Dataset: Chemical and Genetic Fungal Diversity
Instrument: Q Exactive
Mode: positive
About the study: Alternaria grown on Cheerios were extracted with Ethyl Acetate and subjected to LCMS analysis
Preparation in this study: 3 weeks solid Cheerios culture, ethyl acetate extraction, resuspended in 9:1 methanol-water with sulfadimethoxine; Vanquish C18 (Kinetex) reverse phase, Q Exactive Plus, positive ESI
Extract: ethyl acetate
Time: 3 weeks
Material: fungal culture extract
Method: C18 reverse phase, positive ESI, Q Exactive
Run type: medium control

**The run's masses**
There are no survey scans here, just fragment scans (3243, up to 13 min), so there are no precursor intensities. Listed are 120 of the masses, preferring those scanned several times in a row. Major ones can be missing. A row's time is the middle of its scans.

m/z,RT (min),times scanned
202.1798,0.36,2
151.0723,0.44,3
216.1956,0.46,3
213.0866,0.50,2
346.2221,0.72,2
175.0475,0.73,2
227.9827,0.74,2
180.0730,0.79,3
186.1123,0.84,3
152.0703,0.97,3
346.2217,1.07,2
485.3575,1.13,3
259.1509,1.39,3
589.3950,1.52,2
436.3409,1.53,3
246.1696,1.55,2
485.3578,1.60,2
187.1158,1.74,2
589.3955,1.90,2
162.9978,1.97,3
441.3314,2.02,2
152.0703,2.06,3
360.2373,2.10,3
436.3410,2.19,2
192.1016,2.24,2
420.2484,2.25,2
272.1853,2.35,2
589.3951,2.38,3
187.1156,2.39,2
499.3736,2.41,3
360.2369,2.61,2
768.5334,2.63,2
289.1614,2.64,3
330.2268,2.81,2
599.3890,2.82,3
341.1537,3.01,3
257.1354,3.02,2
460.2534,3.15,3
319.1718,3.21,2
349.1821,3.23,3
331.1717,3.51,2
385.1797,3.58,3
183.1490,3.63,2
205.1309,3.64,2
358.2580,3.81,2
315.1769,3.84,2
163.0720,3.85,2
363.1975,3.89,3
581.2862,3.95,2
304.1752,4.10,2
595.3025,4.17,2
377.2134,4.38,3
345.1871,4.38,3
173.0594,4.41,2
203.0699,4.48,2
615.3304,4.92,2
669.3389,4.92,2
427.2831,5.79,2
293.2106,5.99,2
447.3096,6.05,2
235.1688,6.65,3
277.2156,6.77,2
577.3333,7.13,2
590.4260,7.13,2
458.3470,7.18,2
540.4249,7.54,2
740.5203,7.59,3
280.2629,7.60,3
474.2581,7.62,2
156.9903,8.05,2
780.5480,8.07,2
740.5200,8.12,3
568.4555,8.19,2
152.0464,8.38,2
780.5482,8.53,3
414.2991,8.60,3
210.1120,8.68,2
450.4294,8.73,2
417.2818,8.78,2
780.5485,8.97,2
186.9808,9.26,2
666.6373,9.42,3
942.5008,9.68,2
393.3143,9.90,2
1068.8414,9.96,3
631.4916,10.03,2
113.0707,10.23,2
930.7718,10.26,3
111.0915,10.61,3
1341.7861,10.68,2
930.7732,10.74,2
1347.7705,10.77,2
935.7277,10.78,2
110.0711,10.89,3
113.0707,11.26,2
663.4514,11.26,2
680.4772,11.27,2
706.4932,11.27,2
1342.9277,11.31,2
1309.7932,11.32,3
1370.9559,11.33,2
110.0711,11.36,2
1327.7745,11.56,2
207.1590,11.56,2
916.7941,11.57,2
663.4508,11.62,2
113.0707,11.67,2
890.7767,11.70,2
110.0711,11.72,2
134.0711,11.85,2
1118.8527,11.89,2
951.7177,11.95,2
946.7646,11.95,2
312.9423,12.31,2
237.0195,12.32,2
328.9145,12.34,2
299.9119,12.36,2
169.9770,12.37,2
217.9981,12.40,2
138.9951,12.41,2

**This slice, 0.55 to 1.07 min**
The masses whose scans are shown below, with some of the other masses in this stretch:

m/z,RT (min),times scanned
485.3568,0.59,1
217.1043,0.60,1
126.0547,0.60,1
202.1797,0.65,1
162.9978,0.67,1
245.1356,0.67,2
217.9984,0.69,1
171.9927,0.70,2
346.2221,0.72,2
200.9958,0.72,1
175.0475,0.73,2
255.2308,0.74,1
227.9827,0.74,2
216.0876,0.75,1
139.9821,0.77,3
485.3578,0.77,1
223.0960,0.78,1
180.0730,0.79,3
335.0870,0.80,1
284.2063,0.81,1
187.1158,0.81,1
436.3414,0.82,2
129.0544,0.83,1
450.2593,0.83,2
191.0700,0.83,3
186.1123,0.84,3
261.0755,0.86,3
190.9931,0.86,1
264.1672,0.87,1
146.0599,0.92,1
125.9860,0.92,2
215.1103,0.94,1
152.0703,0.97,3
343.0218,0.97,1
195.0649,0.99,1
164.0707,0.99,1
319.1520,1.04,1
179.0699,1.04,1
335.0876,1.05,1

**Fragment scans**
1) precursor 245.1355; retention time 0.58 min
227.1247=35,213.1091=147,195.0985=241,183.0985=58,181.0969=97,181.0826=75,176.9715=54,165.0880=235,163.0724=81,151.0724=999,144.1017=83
Tentative composition C8H17N6O3+. This scan alone may not settle the call.
Possible structures for C8H16N6O3 [M+H]+ (probability): COCNc1nc(NCO)nc(NCOC)n1: 0.25; COCN(COC)c1nc(N)nc(NCO)n1: 0.11; not listed: 0.64
Fragment ions: m/z 163.0724 C6H7N6+; m/z 165.0880 C6H9N6+; m/z 181.0826 C6H9N6O+; m/z 183.0985 C6H11N6O+ (C2H6O2 lost); m/z 195.0985 C7H11N6O+; m/z 213.1091 C7H13N6O2+ (CH4O lost)

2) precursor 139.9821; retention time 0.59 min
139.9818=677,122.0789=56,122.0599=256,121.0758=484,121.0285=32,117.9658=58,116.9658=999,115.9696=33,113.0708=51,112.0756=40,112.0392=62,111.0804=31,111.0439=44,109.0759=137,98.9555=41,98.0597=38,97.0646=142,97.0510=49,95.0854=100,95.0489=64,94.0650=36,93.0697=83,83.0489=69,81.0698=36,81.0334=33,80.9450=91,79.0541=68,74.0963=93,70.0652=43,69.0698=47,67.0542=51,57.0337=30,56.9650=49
Not annotated.

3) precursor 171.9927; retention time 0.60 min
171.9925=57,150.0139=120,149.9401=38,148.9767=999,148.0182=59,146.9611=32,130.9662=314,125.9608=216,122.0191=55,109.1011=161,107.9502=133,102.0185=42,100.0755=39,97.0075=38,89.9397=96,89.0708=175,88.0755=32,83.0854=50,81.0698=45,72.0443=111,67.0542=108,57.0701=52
Reads as inorganic or metal-containing ion.

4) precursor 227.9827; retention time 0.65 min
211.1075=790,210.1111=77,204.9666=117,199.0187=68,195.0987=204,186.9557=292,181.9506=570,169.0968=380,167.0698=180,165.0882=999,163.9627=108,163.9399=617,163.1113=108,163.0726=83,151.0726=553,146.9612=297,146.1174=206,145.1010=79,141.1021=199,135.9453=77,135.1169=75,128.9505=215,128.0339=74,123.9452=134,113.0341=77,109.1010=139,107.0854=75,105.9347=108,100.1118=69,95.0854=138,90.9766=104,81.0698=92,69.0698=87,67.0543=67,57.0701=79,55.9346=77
Probably not a sample metabolite as such: iron adduct ion, FeC6H8N2O4+.

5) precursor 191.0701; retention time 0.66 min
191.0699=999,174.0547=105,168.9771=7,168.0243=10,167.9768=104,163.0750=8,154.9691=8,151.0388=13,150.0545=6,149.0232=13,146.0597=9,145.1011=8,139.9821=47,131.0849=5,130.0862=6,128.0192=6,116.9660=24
Tentative composition C11H11O3+. This scan alone may not settle the call.

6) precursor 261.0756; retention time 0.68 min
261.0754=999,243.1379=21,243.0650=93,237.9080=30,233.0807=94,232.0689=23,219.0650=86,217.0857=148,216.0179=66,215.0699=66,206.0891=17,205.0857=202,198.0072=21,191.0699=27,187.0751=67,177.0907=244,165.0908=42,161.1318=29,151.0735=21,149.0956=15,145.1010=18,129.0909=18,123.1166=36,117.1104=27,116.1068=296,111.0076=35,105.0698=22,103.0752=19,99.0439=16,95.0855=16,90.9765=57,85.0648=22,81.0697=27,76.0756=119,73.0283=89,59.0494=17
Ion formula C14H13O5+; adduct and structure open.
Fragment ions: m/z 59.0494 C3H7O+; m/z 73.0283 C3H5O2+ (C11H8O3 lost); m/z 81.0697 C6H9+ (C8H4O5 lost); m/z 99.0439 C5H7O2+ (C9H6O3 lost); m/z 105.0698 C8H9+ (C6H4O5 lost); m/z 111.0076 C5H3O3+ (C9H10O2 lost); m/z 145.1010 C11H13+ (C3O5 lost); m/z 177.0907 C11H13O2+ (C3O3 lost); m/z 187.0751 C12H11O2+ (C2H2O3 lost); m/z 191.0699 C11H11O3+ (C3H2O2 lost); m/z 205.0857 C12H13O3+ (C2O2 lost); m/z 215.0699 C13H11O3+ (CH2O2 lost); m/z 217.0857 C13H13O3+ (CO2 lost); m/z 219.0650 C12H11O4+ (C2H2O lost); m/z 233.0807 C13H13O4+ (CO lost); m/z 243.0650 C14H11O4+ (H2O lost); m/z 261.0754 C14H13O5+ (precursor)

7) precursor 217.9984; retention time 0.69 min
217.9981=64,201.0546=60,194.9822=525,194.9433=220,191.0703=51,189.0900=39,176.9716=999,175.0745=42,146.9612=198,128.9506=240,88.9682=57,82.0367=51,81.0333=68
Reads as inorganic or metal-containing ion.

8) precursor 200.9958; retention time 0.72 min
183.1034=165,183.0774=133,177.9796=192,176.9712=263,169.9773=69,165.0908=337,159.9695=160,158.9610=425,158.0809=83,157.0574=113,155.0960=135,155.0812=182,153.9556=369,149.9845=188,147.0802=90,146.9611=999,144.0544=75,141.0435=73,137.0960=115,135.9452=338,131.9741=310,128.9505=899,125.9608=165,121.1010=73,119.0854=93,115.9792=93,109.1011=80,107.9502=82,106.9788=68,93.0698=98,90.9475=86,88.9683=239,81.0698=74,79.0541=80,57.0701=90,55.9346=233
Reads as inorganic or metal-containing ion.

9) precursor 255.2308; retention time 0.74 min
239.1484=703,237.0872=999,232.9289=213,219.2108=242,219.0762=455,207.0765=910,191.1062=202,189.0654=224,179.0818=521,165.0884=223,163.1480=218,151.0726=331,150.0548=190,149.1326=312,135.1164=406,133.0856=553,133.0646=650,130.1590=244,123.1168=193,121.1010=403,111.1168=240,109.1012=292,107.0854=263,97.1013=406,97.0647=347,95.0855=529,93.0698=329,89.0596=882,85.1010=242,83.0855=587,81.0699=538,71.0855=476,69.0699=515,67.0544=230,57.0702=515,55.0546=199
Neutral losses: 2 H2O to 219.2108. Low-mass fragments fit 123.1168 C9H15+, 111.1168 C8H15+, 109.1012 C8H13+, 97.1013 C7H13+, 97.0647 C6H9O+, 95.0855 C7H11+, 89.0596 C4H9O2+, 85.1010 C6H13+, 83.0855 C6H11+, 81.0699 C6H9+, 71.0855 C5H11+, 69.0699 C5H9+, 67.0544 C5H7+, 57.0702 C4H9+, 55.0546 C4H7+. Commonly read as 89.0596 (polyethylene glycol unit), though other structures fit.

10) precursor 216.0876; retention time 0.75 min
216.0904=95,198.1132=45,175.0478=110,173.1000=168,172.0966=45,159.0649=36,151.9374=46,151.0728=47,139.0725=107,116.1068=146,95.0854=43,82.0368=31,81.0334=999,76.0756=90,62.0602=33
Tentatively kinetin, c1coc(CNc2[nH]cnc3ncnc2-3)c1 or a related isomer (C10H9N5O, [M+H]+).
Possible structures for C10H9N5O [M+H]+ (probability): kinetin, c1coc(CNc2[nH]cnc3ncnc2-3)c1: 0.27; 3-(furan-2-ylmethyl)-7H-purin-6-imine, N=c1ncn(Cc2ccco2)c2nc[nH]c12: 0.04; not listed: 0.69
Fragment ions: m/z 81.0334 C5H5O+ (C5H5N5 lost); m/z 175.0478 C7H5N5O+•

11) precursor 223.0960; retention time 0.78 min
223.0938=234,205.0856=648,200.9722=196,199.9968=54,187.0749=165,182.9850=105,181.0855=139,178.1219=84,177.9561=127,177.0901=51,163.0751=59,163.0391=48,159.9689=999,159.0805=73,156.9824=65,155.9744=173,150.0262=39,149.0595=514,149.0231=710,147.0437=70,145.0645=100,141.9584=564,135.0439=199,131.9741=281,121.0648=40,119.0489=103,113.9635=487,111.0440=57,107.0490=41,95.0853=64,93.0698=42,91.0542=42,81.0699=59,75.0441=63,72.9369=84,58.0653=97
Likely formula C12H14O4 ([M+H]+, ion C12H15O4+).

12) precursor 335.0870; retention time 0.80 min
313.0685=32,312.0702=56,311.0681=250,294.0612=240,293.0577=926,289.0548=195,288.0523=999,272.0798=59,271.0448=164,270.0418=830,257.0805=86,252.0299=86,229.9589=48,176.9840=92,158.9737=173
Probably not a sample metabolite as such: calcium adduct ion, CaC11H21NO8+.

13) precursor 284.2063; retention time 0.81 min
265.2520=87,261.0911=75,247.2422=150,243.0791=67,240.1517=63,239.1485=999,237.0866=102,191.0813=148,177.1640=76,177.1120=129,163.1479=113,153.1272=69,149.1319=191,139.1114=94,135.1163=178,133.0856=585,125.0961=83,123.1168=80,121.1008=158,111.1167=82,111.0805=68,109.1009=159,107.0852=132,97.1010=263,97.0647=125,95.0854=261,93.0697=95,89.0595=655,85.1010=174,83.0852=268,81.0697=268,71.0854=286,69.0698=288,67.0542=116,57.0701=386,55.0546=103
Likely formula C12H26O6 ([M+NH4]+, ion C12H30NO6+).
Possible structures for C12H26O6 [M+NH4]+ (probability): 3,6,9,12,15-Pentaoxaheptadecan-1-ol, CCOCCOCCOCCOCCOCCO: 0.11; not listed: 0.89
Fragment ions: m/z 55.0546 C4H7+; m/z 57.0701 C4H9+; m/z 67.0542 C5H7+; m/z 69.0698 C5H9+; m/z 71.0854 C5H11+; m/z 81.0697 C6H9+; m/z 83.0852 C6H11+; m/z 85.1010 C6H13+; m/z 89.0595 C4H9O2+; m/z 93.0697 C7H9+; m/z 95.0854 C7H11+; m/z 97.0647 C6H9O+; m/z 97.1010 C7H13+; m/z 107.0852 C8H11+; m/z 109.1009 C8H13+; m/z 111.0805 C7H11O+; m/z 111.1167 C8H15+; m/z 121.1008 C9H13+; m/z 123.1168 C9H15+; m/z 125.0961 C8H13O+; m/z 133.0856 C6H13O3+; m/z 135.1163 C10H15+; m/z 139.1114 C9H15O+; m/z 149.1319 C11H17+; m/z 153.1272 C10H17O+; m/z 239.1485 C10H23O6+ (C2H7N lost)

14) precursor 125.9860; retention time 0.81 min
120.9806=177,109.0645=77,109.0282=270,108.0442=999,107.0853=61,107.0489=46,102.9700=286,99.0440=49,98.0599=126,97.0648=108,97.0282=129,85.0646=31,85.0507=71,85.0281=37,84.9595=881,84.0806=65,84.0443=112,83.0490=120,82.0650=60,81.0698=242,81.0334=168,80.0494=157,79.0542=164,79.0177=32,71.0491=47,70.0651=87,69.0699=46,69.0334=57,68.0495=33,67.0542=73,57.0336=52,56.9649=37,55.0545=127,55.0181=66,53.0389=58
Unassigned.

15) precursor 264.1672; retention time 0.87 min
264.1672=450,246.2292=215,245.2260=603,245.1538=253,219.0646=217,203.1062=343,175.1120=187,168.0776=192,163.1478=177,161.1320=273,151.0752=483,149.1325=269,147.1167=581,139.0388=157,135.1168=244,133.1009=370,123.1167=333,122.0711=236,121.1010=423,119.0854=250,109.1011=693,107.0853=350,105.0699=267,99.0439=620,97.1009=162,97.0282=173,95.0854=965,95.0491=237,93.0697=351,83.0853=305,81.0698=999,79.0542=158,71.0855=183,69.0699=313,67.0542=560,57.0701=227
Low-mass fragments fit 135.1168 C10H15+, 123.1167 C9H15+, 121.1010 C9H13+, 109.1011 C8H13+, 107.0853 C8H11+, 99.0439 C5H7O2+, 97.1009 C7H13+, 97.0282 C5H5O2+, 95.0854 C7H11+, 95.0491 C6H7O+, 93.0697 C7H9+, 83.0853 C6H11+, 81.0698 C6H9+, 79.0542 C6H7+, 71.0855 C5H11+, 69.0699 C5H9+, 67.0542 C5H7+, 57.0701 C4H9+.

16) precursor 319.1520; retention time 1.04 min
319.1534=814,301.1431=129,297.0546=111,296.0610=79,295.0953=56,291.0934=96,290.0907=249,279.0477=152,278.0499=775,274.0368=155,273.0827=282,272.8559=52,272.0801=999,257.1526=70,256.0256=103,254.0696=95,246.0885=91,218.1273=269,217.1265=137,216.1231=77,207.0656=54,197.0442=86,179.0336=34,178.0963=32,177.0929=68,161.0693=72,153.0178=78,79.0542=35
Tentative composition C18H23O5+. This scan alone may not settle the call. Much of the strong signal is not assigned to this ion.

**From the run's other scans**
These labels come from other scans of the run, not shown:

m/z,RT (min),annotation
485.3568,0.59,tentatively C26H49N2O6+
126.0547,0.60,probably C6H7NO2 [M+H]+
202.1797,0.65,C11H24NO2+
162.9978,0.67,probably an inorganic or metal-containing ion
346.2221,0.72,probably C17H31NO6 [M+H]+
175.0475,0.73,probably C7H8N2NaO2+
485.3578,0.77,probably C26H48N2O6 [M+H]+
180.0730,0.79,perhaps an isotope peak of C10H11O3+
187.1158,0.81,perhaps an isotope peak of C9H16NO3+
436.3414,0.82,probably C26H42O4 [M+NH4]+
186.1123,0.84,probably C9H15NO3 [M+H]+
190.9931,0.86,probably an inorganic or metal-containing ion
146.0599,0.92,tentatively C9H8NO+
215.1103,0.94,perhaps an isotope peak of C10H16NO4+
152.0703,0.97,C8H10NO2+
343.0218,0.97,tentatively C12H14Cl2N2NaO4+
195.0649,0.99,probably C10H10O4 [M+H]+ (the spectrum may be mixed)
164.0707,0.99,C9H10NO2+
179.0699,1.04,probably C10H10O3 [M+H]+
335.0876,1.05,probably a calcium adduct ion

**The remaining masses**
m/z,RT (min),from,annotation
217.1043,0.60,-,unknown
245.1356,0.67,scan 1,tentatively C8H17N6O3+
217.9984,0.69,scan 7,probably an inorganic or metal-containing ion
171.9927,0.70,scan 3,probably an inorganic or metal-containing ion
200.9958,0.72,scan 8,probably an inorganic or metal-containing ion
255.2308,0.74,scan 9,unknown
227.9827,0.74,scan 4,probably an iron adduct ion
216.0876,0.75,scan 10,"tentatively kinetin or an isomer, C10H9N5O [M+H]+"
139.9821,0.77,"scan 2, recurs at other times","unknown (perhaps background, or a peak's tail)"
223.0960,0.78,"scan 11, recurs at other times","probably C12H14O4 [M+H]+ (perhaps background, or a peak's tail)"
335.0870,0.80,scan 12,probably a calcium adduct ion
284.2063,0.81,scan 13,probably C12H26O6 [M+NH4]+
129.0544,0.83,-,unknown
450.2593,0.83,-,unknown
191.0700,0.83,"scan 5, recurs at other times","tentatively C11H11O3+ (perhaps background, or a peak's tail)"
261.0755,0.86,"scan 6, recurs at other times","C14H13O5+ (perhaps background, or a peak's tail)"
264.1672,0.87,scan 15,unknown
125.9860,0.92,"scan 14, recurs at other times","unknown (perhaps background, or a peak's tail)"
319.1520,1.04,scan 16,tentatively C18H23O5+ (the spectrum may be mixed)